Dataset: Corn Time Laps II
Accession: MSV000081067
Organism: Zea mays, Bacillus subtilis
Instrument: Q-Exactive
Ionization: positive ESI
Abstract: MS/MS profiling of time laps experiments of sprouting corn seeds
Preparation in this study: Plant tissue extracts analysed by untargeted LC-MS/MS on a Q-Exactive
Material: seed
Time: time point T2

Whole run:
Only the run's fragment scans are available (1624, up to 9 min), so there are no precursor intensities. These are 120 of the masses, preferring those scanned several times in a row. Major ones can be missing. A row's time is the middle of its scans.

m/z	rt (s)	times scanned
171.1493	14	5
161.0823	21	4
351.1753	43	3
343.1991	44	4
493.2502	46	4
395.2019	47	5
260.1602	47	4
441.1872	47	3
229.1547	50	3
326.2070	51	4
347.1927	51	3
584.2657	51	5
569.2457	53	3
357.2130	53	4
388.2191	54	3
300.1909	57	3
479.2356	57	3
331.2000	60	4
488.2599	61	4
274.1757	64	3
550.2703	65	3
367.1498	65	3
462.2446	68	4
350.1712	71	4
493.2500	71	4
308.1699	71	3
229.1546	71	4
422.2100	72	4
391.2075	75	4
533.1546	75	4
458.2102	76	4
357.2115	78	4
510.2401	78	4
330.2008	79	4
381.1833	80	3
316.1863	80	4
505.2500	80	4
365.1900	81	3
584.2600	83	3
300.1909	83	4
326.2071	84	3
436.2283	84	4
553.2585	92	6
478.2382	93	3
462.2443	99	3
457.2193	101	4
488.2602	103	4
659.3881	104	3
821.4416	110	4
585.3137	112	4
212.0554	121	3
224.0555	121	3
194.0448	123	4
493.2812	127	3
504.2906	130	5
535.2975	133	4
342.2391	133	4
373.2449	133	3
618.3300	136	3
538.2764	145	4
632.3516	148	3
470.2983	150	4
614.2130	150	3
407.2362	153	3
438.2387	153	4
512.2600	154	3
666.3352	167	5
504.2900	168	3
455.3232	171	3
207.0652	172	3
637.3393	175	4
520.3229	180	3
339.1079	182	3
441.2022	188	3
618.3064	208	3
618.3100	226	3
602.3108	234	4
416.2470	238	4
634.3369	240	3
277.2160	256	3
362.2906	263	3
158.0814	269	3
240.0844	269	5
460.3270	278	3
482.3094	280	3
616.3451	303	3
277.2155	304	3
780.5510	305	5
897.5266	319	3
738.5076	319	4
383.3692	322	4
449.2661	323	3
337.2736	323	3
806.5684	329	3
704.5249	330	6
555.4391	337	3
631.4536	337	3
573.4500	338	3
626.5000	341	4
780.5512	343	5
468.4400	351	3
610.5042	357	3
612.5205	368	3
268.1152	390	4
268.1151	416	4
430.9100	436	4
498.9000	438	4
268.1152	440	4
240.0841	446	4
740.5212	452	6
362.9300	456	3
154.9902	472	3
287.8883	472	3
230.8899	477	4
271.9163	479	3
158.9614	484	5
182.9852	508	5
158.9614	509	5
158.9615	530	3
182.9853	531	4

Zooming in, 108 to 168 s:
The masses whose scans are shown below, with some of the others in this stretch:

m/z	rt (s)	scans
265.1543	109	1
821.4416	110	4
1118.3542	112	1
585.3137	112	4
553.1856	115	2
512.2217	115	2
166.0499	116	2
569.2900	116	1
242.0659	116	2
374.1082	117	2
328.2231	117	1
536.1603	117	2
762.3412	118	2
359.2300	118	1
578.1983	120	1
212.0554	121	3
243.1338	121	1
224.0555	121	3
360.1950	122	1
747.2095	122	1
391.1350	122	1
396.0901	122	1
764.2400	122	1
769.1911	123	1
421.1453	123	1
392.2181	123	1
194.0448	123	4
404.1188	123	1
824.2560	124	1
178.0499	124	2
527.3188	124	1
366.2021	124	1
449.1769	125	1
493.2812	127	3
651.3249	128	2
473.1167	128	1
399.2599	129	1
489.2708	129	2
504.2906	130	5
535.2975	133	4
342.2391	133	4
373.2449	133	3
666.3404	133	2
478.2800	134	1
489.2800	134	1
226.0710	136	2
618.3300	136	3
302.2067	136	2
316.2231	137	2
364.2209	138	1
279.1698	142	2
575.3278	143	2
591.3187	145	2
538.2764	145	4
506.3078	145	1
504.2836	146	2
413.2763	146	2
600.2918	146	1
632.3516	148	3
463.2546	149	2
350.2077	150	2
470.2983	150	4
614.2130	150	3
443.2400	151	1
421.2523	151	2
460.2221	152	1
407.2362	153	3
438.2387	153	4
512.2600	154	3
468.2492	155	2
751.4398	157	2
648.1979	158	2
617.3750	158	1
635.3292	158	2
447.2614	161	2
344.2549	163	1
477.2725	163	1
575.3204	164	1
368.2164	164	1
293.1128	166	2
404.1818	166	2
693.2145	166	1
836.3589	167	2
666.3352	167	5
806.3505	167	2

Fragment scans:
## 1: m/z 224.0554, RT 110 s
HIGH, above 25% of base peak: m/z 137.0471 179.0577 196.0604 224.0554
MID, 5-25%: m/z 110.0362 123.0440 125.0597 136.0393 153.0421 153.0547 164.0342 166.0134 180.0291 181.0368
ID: Ion formula C10H10NO5+; adduct and structure open.
Peak formulas, by exact mass:
- 110.0362: C6H6O2+•
- 123.0440: C7H7O2+
- 125.0597: C7H9O2+
- 136.0393: C7H6NO2+
- 137.0471: C7H7NO2+•
- 153.0421: C7H7NO3+•
- 153.0547: C8H9O3+
- 164.0342: C8H6NO3+
- 166.0134: C7H4NO4+
- 179.0577: C9H9NO3+•
- 180.0291: C8H6NO4+
- 181.0368: C8H7NO4+•
- 196.0604: C9H10NO4+
- 224.0554: precursor

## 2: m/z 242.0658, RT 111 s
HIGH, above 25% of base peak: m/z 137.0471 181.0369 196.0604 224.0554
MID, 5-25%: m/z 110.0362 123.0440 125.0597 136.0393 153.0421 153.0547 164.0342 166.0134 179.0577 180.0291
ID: Ion formula C10H12NO6+; adduct and structure open.
Peak formulas, by exact mass:
- 123.0440: C7H7O2+
- 125.0597: C7H9O2+
- 136.0393: C7H6NO2+
- 137.0471: C7H7NO2+•
- 153.0547: C8H9O3+
- 164.0342: C8H6NO3+
- 166.0134: C7H4NO4+
- 179.0577: C9H9NO3+•
- 180.0291: C8H6NO4+
- 181.0369: C8H7NO4+•
- 196.0604: C9H10NO4+
- 224.0554: C10H10NO5+

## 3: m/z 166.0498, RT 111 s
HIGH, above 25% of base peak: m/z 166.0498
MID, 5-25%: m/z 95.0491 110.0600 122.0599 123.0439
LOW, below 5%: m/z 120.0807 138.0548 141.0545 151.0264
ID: Level 3: C8H7NO3 | [M+H]+ | Coixol or isomer | COc1ccc2[nH]c(=O)oc2c1. Compound class: Organoheterocyclic compounds / Benzoxazoles.
Peak formulas, by exact mass:
- 95.0491: C6H7O+
- 110.0600: C6H8NO+
- 122.0599: C7H8NO+
- 123.0439: C7H7O2+
- 138.0548: C7H8NO2+
- 151.0264: C7H5NO3+•
- 166.0498: precursor

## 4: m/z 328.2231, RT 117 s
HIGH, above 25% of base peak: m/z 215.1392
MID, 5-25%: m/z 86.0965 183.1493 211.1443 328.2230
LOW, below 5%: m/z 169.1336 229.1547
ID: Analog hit: diprotin A | CCC(C)C(N)C(=O)N1CCCC1C(=O)NC(C(=O)O)C(C)CC | [M+H]+ | delta -14.0157 | -CH2. 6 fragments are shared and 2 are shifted. So [M+H]+ of C16H29N3O4. The formula is firmer than the structure.
Peak formulas, by exact mass:
- 86.0965: C5H12N+
- 169.1336: C9H17N2O+
- 183.1493: C10H19N2O+
- 211.1443: C11H19N2O2+
- 215.1392: C10H19N2O3+
- 229.1547: C11H21N2O3+
- 328.2230: precursor

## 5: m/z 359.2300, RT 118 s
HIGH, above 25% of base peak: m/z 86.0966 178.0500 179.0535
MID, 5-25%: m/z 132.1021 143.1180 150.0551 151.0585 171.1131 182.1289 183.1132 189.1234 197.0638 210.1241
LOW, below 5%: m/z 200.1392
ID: Ion formula probably C16H31N4O5+. The call may need more than this one scan.
Peak formulas, by exact mass:
- 86.0966: C5H12N+
- 132.1021: C6H14NO2+
- 143.1180: C7H15N2O+
- 150.0551: C8H8NO2+
- 171.1131: C8H15N2O2+
- 178.0500: C9H8NO3+
- 182.1289: C9H16N3O+
- 183.1132: C9H15N2O2+
- 189.1234: C8H17N2O3+
- 200.1392: C9H18N3O2+
- 210.1241: C10H16N3O2+

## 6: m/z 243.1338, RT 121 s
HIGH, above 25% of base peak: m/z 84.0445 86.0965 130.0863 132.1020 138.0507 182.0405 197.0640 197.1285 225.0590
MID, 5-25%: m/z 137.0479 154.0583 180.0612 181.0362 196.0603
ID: Likely formula C11H18N2O4 ([M+H]+, ion C11H19N2O4+). Some main peaks are unassigned, so the spectrum may be mixed.

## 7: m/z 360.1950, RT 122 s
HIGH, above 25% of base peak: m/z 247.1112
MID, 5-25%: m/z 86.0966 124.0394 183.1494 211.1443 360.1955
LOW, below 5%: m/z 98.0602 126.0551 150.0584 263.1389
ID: [M+H]+ of C16H29N3O4S; a weak lead is Ile-Pro-Met, CCC(C)C(N)C(=O)N1CCCC1C(=O)NC(CCSC)C(=O)O or something close to it.
Peak formulas, by exact mass:
- 86.0966: C5H12N+
- 124.0394: C6H6NO2+
- 150.0584: C5H12NO2S+
- 183.1494: C10H19N2O+
- 211.1443: C11H19N2O2+
- 247.1112: C10H19N2O3S+
- 360.1955: precursor
Possible structures for C16H29N3O4S [M+H]+ (probability):
- Ile-Pro-Met, CCC(C)C(N)C(=O)N1CCCC1C(=O)NC(CCSC)C(=O)O: 24%
- Leu-Pro-Met, CSCCC(NC(=O)C1CCCN1C(=O)C(N)CC(C)C)C(=O)O: 8%
- other: 68%

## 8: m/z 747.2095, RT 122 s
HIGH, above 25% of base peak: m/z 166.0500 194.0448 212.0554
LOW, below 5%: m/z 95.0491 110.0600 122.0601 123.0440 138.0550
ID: Ion formula probably C30H39N2O20+. Class: Organooxygen compounds.
Peak formulas, by exact mass:
- 110.0600: C6H8NO+
- 138.0550: C7H8NO2+
- 166.0500: C8H8NO3+
- 194.0448: C9H8NO4+
- 212.0554: C9H10NO5+

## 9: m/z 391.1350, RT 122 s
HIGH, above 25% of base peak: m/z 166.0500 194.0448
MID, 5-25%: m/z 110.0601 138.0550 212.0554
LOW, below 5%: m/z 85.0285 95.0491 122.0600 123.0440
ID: [M+NH4]+ of C15H19NO10; probably DIMBOA + O-Hex, COc1ccc2c(c1)OC(OC1OC(CO)C(O)C(O)C1O)C(=O)N2O or a near isomer. Class: Organooxygen compounds.
Peak formulas, by exact mass:
- 110.0601: C6H8NO+
- 123.0440: C7H7O2+
- 138.0550: C7H8NO2+
- 166.0500: C8H8NO3+
- 194.0448: C9H8NO4+
- 212.0554: C9H10NO5+

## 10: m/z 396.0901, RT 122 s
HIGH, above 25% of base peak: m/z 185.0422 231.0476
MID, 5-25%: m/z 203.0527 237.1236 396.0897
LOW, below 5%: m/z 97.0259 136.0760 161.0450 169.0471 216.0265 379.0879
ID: Elutes with scan 9, and the two masses fit one molecule, C15H19NO10, as [M+NH4]+ there and [M+Na]+ here. [M+Na]+ of C15H19NO10; probably DIMBOA + O-Hex, COc1ccc2c(c1)OC(OC1OC(CO)C(O)C(O)C1O)C(=O)N2O or a near isomer.
Peak formulas, by exact mass:
- 185.0422: C6H10NaO5+
- 203.0527: C6H12NaO6+
- 231.0476: C7H12NaO7+
- 396.0897: precursor

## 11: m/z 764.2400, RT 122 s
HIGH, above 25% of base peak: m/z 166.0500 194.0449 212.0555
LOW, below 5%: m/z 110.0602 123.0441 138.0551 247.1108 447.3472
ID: Comes out with scan 9, and together they fit one molecule, C15H19NO10, as [M+NH4]+ there and [2M+NH4]+ here. So this ion is probably C30H42N3O20+.
Peak formulas, by exact mass:
- 166.0500: C8H8NO3+
- 194.0449: C9H8NO4+
- 212.0555: C9H10NO5+

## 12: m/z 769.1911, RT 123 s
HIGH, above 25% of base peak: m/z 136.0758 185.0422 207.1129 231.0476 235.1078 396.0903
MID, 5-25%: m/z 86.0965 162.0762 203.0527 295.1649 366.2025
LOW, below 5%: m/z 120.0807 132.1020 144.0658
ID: Elutes with scan 9, and together they fit one molecule, C15H19NO10, as [M+NH4]+ there and [2M+Na]+ here. So this ion is probably C30H38N2NaO20+.
Peak formulas, by exact mass:
- 86.0965: C5H12N+
- 120.0807: C8H10N+
- 136.0758: C8H10NO+
- 162.0762: C6H12NO4+
- 185.0422: C6H10NaO5+
- 203.0527: C6H12NaO6+
- 366.2025: C21H29NNaO3+

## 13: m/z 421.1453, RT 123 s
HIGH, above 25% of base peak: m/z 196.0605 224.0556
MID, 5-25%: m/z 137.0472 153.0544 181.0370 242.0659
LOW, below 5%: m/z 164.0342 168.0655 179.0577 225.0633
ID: [M+NH4]+ of C16H21NO11; probably COc1ccc2c(c1OC)OC(OC1OC(CO)C(O)C(O)C1O)C(=O)N2O or a near isomer. Class: Organooxygen compounds.
Peak formulas, by exact mass:
- 153.0544: C8H9O3+
- 181.0370: C8H7NO4+•
- 196.0605: C9H10NO4+
- 224.0556: C10H10NO5+
- 242.0659: C10H12NO6+

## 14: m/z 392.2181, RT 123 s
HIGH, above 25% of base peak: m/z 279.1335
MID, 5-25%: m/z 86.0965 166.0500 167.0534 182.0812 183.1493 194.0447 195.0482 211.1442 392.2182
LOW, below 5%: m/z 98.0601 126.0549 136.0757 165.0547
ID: [M+H]+ of C20H29N3O5; a weak lead is Ile-Pro-Tyr, CCC(C)C(N)C(=O)N1CCCC1C(=O)NC(Cc1ccc(O)cc1)C(=O)O or something close to it.
Peak formulas, by exact mass:
- 86.0965: C5H12N+
- 166.0500: C8H8NO3+
- 182.0812: C9H12NO3+
- 183.1493: C10H19N2O+
- 194.0447: C9H8NO4+
- 211.1442: C11H19N2O2+
- 279.1335: C14H19N2O4+
- 392.2182: precursor
Possible structures for C20H29N3O5 [M+H]+ (probability):
- Ile-Pro-Tyr, CCC(C)C(N)C(=O)N1CCCC1C(=O)NC(Cc1ccc(O)cc1)C(=O)O: 19%
- Leu-Pro-Tyr, CC(C)CC(N)C(=O)N1CCCC1C(=O)NC(Cc1ccc(O)cc1)C(=O)O: 18%
- other: 63%

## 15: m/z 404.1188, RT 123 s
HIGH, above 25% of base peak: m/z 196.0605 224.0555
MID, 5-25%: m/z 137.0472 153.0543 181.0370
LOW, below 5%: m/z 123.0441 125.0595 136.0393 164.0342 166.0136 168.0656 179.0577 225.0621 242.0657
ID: Appears at about the same time as scan 13, and the two masses fit one molecule, C16H21NO11, as [M+NH4]+ there and [M+H]+ here. [M+H]+ of C16H21NO11; a weak lead is COc1ccc2c(c1OC)OC(OC1OC(CO)C(O)C(O)C1O)C(=O)N2O or something close to it. Class: Organooxygen compounds.
Peak formulas, by exact mass:
- 137.0472: C7H7NO2+•
- 153.0543: C8H9O3+
- 181.0370: C8H7NO4+•
- 196.0605: C9H10NO4+
- 224.0555: C10H10NO5+
- 242.0657: C10H12NO6+

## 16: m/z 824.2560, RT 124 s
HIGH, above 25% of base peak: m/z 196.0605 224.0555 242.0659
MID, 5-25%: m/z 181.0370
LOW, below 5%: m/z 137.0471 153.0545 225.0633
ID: Comes out with scan 13, and the two masses fit one molecule, C16H21NO11, as [M+NH4]+ there and [2M+NH4]+ here. So this ion is probably C32H46N3O22+.
Peak formulas, by exact mass:
- 153.0545: C8H9O3+
- 181.0370: C8H7NO4+•
- 196.0605: C9H10NO4+
- 224.0555: C10H10NO5+
- 242.0659: C10H12NO6+

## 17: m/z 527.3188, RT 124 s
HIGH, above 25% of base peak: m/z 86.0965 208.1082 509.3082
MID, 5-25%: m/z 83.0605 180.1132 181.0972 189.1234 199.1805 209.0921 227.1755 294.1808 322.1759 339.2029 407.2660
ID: Likely formula C24H42N6O7 ([M+H]+, ion C24H43N6O7+).
Peak formulas, by exact mass:
- 83.0605: C4H7N2+
- 86.0965: C5H12N+
- 180.1132: C9H14N3O+
- 181.0972: C9H13N2O2+
- 189.1234: C8H17N2O3+
- 199.1805: C11H23N2O+
- 208.1082: C10H14N3O2+
- 209.0921: C10H13N2O3+
- 227.1755: C12H23N2O2+
- 294.1808: C15H24N3O3+
- 322.1759: C16H24N3O4+
- 339.2029: C16H27N4O4+
- 407.2660: C21H35N4O4+
- 509.3082: C24H41N6O6+

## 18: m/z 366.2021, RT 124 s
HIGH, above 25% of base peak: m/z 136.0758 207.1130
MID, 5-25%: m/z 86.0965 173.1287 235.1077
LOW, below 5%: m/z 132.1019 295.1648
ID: [M+H]+ of C18H27N3O5; a weak lead is Ala-Tyr-Leu, CC(C)CC(NC(=O)C(Cc1ccc(O)cc1)NC(=O)C(C)N)C(=O)O or something close to it.
Peak formulas, by exact mass:
- 86.0965: C5H12N+
- 136.0758: C8H10NO+
- 173.1287: C8H17N2O2+
- 207.1130: C11H15N2O2+
- 235.1077: C12H15N2O3+
- 295.1648: C15H23N2O4+

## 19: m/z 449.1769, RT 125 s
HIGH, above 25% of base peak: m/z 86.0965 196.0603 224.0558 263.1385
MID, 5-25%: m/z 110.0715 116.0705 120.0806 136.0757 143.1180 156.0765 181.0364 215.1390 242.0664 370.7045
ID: Likely formula C18H25NO11 ([M+NH4]+, ion C18H29N2O11+). A better scan would help confirm this.
Peak formulas, by exact mass:
- 86.0965: C5H12N+
- 116.0705: C5H10NO2+
- 120.0806: C8H10N+
- 136.0757: C8H10NO+
- 143.1180: C7H15N2O+
- 196.0603: C9H10NO4+
- 215.1390: C10H19N2O3+
- 224.0558: C10H10NO5+
- 242.0664: C10H12NO6+
- 263.1385: C14H19N2O3+

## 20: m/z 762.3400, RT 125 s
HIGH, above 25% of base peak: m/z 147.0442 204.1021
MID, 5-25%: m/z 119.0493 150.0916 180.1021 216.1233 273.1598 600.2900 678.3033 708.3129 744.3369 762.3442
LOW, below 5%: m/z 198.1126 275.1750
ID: Ion formula probably C37H52N3O14+.
Peak formulas, by exact mass:
- 119.0493: C8H7O+
- 147.0442: C9H7O2+
- 150.0916: C9H12NO+
- 180.1021: C10H14NO2+
- 198.1126: C10H16NO3+
- 204.1021: C12H14NO2+
- 216.1233: C10H18NO4+
- 273.1598: C16H21N2O2+
- 275.1750: C16H23N2O2+
- 600.2900: C31H42N3O9+
- 678.3033: C36H44N3O10+
- 708.3129: C37H46N3O11+
- 744.3369: C37H50N3O13+
- 762.3442: precursor
Possible structures for C37H51N3O14 [M+H]+ (probability):
- O=C(C=Cc1ccc(OC2OC(CO)C(O)C(O)C2O)cc1)NCCCCNCCCNC(=O)C=Cc1ccc(OC2OC(CO)C(O)C(O)C2O)cc1 (in silico): 9%
- O=C(C=Cc1ccc(O)cc1)NCCCN(CCCCNCC(=O)C(O)C(OC1OC(CO)C(O)C(O)C1O)C(O)CO)C(=O)C=Cc1ccc(O)cc1 (in silico): 5%
- other: 86%

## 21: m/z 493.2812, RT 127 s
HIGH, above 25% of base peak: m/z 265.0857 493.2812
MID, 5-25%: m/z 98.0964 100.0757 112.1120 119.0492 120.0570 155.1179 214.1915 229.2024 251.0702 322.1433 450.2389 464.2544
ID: [M+H]+ of C28H36N4O4; a weak lead is O=C1C2c3cc(ccc3OC2c2ccc(O)cc2)C2CC(O)=NCCCN1CCCCNCCCN2 or something close to it. Class: 2-arylbenzofuran flavonoids.
Peak formulas, by exact mass:
- 98.0964: C6H12N+
- 100.0757: C5H10NO+
- 112.1120: C7H14N+
- 119.0492: C8H7O+
- 120.0570: C8H8O+•
- 155.1179: C8H15N2O+
- 214.1915: C11H24N3O+
- 229.2024: C11H25N4O+
- 251.0702: C16H11O3+
- 265.0857: C17H13O3+
- 322.1433: C20H20NO3+
- 450.2389: C26H32N3O4+
- 464.2544: C27H34N3O4+
- 493.2812: precursor
Possible structures for C28H36N4O4 [M+H]+ (probability):
- O=C1C2c3cc(ccc3OC2c2ccc(O)cc2)C2CC(O)=NCCCN1CCCCNCCCN2: 35%
- O=C1CC2NCCCNCCCCN(CCCN1)C(=O)C=Cc1ccc(O)c(c1)Oc1ccc2cc1: 12%
- O=C1CC2NCCCNCCCCN(CCCN1)C(=O)C1c3c(cccc32)OC1c1ccc(O)cc1: 11%
- O=C1CC2NCCCCNCCCN(CCCN1)C(=O)C1c3cc2ccc3OC1c1ccc(O)cc1: 6%
- other: 36%

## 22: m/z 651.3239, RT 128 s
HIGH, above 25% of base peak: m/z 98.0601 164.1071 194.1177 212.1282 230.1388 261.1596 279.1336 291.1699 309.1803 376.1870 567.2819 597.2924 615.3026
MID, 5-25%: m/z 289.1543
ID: Likely formula C31H46N4O11 ([M+H]+, ion C31H47N4O11+).
Peak formulas, by exact mass:
- 98.0601: C5H8NO+
- 164.1071: C10H14NO+
- 194.1177: C11H16NO2+
- 212.1282: C11H18NO3+
- 230.1388: C11H20NO4+
- 261.1596: C15H21N2O2+
- 279.1336: C14H19N2O4+
- 289.1543: C16H21N2O3+
- 291.1699: C16H23N2O3+
- 309.1803: C16H25N2O4+
- 376.1870: C19H26N3O5+
- 597.2924: C31H41N4O8+
- 615.3026: C31H43N4O9+

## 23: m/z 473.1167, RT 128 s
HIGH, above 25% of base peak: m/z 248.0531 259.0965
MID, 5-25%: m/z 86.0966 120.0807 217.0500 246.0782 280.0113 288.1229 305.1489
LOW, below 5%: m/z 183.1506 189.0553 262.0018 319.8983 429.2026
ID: Ion formula probably C20H22N2NaO10+. This ion alone may not settle the call.
Peak formulas, by exact mass:
- 86.0966: C5H12N+
- 120.0807: C8H10N+
- 217.0500: C12H9O4+
- 248.0531: C10H11NNaO5+
- 259.0965: C15H15O4+

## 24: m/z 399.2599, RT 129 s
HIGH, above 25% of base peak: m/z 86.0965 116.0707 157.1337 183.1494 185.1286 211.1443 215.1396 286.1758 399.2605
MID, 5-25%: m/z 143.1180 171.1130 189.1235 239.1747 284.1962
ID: [M+H]+ of C19H34N4O5; a weak lead is CCC(C)C(N)C(=O)NC(C)C(=O)NC(C(=O)N1CCCC1C(=O)O)C(C)C or something close to it.
Peak formulas, by exact mass:
- 86.0965: C5H12N+
- 116.0707: C5H10NO2+
- 143.1180: C7H15N2O+
- 157.1337: C8H17N2O+
- 171.1130: C8H15N2O2+
- 183.1494: C10H19N2O+
- 185.1286: C9H17N2O2+
- 189.1235: C8H17N2O3+
- 211.1443: C11H19N2O2+
- 215.1396: C10H19N2O3+
- 239.1747: C13H23N2O2+
- 284.1962: C14H26N3O3+
- 286.1758: C13H24N3O4+
- 399.2605: precursor

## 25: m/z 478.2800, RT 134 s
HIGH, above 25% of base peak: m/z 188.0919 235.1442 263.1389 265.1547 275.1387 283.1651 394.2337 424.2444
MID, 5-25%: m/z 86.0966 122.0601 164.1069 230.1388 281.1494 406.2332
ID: Low-mass fragments fit 86.0966 C5H12N+.

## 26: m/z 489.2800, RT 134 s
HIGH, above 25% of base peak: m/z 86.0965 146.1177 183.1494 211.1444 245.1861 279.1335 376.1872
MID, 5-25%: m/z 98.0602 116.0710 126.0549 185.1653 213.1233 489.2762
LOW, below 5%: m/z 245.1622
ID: Low-mass fragments fit 116.0710 C5H10NO2+, 86.0965 C5H12N+.

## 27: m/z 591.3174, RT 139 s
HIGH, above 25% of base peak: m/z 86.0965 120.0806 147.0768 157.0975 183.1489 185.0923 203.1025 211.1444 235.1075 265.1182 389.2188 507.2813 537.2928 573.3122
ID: Ion formula probably C28H43N6O8+. A better scan would help confirm this.
Peak formulas, by exact mass:
- 86.0965: C5H12N+
- 120.0806: C8H10N+
- 147.0768: C5H11N2O3+
- 157.0975: C7H13N2O2+
- 183.1489: C10H19N2O+
- 185.0923: C8H13N2O3+
- 211.1444: C11H19N2O2+
- 235.1075: C12H15N2O3+
- 507.2813: C25H39N4O7+
- 537.2928: C26H41N4O8+

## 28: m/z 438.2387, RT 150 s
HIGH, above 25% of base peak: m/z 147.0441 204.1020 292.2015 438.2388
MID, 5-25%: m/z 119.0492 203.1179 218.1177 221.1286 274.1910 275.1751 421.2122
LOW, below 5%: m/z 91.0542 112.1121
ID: C25H31N3O4, [M+H]+: Dicoumaroyl Spermidine or an isomer (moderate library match). O=C(C=Cc1ccc(O)cc1)NCCCCNCCCNC(=O)C=Cc1ccc(O)cc1. Belongs to Benzene and substituted derivatives.
Peak formulas, by exact mass:
- 119.0492: C8H7O+
- 147.0441: C9H7O2+
- 203.1179: C12H15N2O+
- 204.1020: C12H14NO2+
- 221.1286: C12H17N2O2+
- 274.1910: C16H24N3O+
- 275.1751: C16H23N2O2+
- 292.2015: C16H26N3O2+
- 421.2122: C25H29N2O4+
- 438.2388: precursor

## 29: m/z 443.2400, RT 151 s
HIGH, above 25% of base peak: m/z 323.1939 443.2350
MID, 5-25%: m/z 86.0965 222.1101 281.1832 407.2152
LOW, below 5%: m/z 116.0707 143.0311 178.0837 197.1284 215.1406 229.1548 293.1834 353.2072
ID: Low-mass fragments fit 116.0707 C5H10NO2+, 86.0965 C5H12N+. Candidate ion formulas, none certain: C21H35N2O8+, score 0.28.

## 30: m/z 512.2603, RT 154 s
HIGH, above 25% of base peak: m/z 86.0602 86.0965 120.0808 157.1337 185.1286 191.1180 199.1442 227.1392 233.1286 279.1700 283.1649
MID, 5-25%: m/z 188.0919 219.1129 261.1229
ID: Likely formula C24H37N3O9 ([M+H]+, ion C24H38N3O9+).
Peak formulas, by exact mass:
- 86.0602: C4H8NO+
- 86.0965: C5H12N+
- 120.0808: C8H10N+
- 157.1337: C8H17N2O+
- 185.1286: C9H17N2O2+
- 188.0919: C8H14NO4+
- 191.1180: C11H15N2O+
- 199.1442: C10H19N2O2+
- 219.1129: C12H15N2O2+
- 227.1392: C11H19N2O3+
- 233.1286: C13H17N2O2+
- 261.1229: C14H17N2O3+
- 279.1700: C15H23N2O3+
- 283.1649: C14H23N2O4+

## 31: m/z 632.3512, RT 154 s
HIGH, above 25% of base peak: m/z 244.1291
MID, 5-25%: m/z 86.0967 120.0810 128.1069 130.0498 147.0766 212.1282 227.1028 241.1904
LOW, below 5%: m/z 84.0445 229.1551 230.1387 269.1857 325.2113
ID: Ion formula C28H50N5O11+; adduct and structure open. Class: Carboxylic acids and derivatives.
Peak formulas, by exact mass:
- 86.0967: C5H12N+
- 120.0810: C8H10N+
- 128.1069: C7H14NO+
- 130.0498: C5H8NO3+
- 147.0766: C5H11N2O3+
- 212.1282: C11H18NO3+
- 227.1028: C10H15N2O4+
- 241.1904: C13H25N2O2+
- 244.1291: C10H18N3O4+

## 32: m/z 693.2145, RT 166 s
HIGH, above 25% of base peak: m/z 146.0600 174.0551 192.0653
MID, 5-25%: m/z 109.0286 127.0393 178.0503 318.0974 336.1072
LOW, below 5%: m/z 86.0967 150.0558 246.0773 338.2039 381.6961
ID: Candidate ion formulas, none certain: C31H37N2O16+, score 0.14.

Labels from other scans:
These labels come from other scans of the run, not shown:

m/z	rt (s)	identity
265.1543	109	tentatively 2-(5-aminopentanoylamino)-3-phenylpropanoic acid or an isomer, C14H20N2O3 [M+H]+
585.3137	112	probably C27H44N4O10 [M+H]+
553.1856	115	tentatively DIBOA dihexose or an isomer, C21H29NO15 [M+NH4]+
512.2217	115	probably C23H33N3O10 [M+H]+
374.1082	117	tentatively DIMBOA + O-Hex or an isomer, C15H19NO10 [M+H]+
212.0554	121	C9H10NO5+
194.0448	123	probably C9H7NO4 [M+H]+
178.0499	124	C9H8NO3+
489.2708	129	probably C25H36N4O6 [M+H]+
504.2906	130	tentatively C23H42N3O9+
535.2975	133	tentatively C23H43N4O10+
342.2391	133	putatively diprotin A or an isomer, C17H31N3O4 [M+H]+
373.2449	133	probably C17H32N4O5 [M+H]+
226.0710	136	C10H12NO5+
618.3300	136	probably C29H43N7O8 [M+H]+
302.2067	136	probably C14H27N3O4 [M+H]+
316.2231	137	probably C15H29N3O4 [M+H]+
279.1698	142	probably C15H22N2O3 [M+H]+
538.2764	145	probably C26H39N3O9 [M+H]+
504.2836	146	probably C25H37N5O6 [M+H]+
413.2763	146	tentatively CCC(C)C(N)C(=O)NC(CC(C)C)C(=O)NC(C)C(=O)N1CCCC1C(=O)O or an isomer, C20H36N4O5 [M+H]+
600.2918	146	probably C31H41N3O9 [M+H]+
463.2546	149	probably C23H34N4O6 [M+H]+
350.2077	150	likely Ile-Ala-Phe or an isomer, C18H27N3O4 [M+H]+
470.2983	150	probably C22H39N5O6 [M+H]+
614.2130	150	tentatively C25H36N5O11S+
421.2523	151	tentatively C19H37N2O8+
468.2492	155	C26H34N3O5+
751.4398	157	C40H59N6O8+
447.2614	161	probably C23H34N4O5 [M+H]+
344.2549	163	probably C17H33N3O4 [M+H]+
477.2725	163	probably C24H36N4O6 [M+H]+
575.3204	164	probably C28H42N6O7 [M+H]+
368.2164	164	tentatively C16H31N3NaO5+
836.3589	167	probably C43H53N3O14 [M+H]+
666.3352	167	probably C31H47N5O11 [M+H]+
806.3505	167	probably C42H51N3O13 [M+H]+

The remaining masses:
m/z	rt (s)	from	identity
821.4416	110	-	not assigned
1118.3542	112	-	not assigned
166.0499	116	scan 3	tentatively Coixol or an isomer, C8H7NO3 [M+H]+
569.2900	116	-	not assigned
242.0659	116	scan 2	C10H12NO6+
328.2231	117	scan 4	probably C16H29N3O4 [M+H]+
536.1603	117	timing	probably [M+H]+ of the molecule that gives 553.1856 (tentatively DIBOA dihexose or an isomer)
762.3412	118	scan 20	tentatively C37H52N3O14+
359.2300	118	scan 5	tentatively C16H31N4O5+
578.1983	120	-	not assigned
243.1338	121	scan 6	probably C11H18N2O4 [M+H]+ (the spectrum may be mixed)
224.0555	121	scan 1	C10H10NO5+
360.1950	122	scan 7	tentatively Ile-Pro-Met or an isomer, C16H29N3O4S [M+H]+
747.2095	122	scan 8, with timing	probably [2M+H]+ of the molecule that gives 391.1350 (likely DIMBOA + O-Hex or an isomer)
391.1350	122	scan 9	likely DIMBOA + O-Hex or an isomer, C15H19NO10 [M+NH4]+
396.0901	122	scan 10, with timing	probably [M+Na]+ of the molecule that gives 391.1350 (likely DIMBOA + O-Hex or an isomer)
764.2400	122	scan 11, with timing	probably [2M+NH4]+ of the molecule that gives 391.1350 (likely DIMBOA + O-Hex or an isomer)
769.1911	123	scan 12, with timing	probably [2M+Na]+ of the molecule that gives 391.1350 (likely DIMBOA + O-Hex or an isomer)
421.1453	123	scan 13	likely COc1ccc2c(c1OC)OC(OC1OC(CO)C(O)C(O)C1O)C(=O)N2O or an isomer, C16H21NO11 [M+NH4]+
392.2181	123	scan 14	tentatively Ile-Pro-Tyr or an isomer, C20H29N3O5 [M+H]+
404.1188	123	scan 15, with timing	probably [M+H]+ of the molecule that gives 421.1453 (C16H21NO11)
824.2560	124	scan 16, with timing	probably [2M+NH4]+ of the molecule that gives 421.1453 (C16H21NO11)
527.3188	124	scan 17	probably C24H42N6O7 [M+H]+
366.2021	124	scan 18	tentatively Ala-Tyr-Leu or an isomer, C18H27N3O5 [M+H]+
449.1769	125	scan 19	probably C18H25NO11 [M+NH4]+
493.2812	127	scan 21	tentatively O=C1C2c3cc(ccc3OC2c2ccc(O)cc2)C2CC(O)=NCCCN1CCCCNCCCN2 or an isomer, C28H36N4O4 [M+H]+
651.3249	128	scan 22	probably C31H46N4O11 [M+H]+
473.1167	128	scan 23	tentatively C20H22N2NaO10+
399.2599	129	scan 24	tentatively CCC(C)C(N)C(=O)NC(C)C(=O)NC(C(=O)N1CCCC1C(=O)O)C(C)C or an isomer, C19H34N4O5 [M+H]+
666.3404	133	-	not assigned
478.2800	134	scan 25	not assigned
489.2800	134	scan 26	not assigned
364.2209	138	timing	probably [M+Na]+ of the molecule that gives 342.2391 (putatively diprotin A or an isomer)
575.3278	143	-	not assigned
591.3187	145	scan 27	tentatively C28H43N6O8+
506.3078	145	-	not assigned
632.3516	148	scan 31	C28H50N5O11+
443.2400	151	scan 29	not assigned
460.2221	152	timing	probably [M+Na]+ of the molecule that gives 438.2387 (tentatively Dicoumaroyl Spermidine or an isomer)
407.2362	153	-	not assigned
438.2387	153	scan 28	tentatively Dicoumaroyl Spermidine or an isomer, C25H31N3O4 [M+H]+
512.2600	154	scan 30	probably C24H37N3O9 [M+H]+
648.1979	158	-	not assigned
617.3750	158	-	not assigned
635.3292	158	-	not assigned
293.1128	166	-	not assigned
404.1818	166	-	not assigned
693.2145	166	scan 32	not assigned

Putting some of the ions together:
- At 115 s, 2 masses probably come from one molecule, tentatively DIBOA dihexose or an isomer (C21H29NO15): 553.1856 [M+NH4]+ and 536.1603 [M+H]+.
- At 122 s, 5 masses probably come from one molecule, likely DIMBOA + O-Hex or an isomer (C15H19NO10): 391.1350 [M+NH4]+, 396.0901 [M+Na]+, 747.2095 [2M+H]+, 769.1911 [2M+Na]+ and 764.2400 [2M+NH4]+.
- At 123 s, 3 masses probably come from one molecule, likely COc1ccc2c(c1OC)OC(OC1OC(CO)C(O)C(O)C1O)C(=O)N2O or an isomer (C16H21NO11): 421.1453 [M+NH4]+, 404.1188 [M+H]+ and 824.2560 [2M+NH4]+.
- At 133 s, 2 masses probably come from one molecule, putatively diprotin A or an isomer (C17H31N3O4): 342.2391 [M+H]+ and 364.2209 [M+Na]+.
- At 153 s, 2 masses probably come from one molecule, tentatively Dicoumaroyl Spermidine or an isomer (C25H31N3O4): 438.2387 [M+H]+ and 460.2221 [M+Na]+.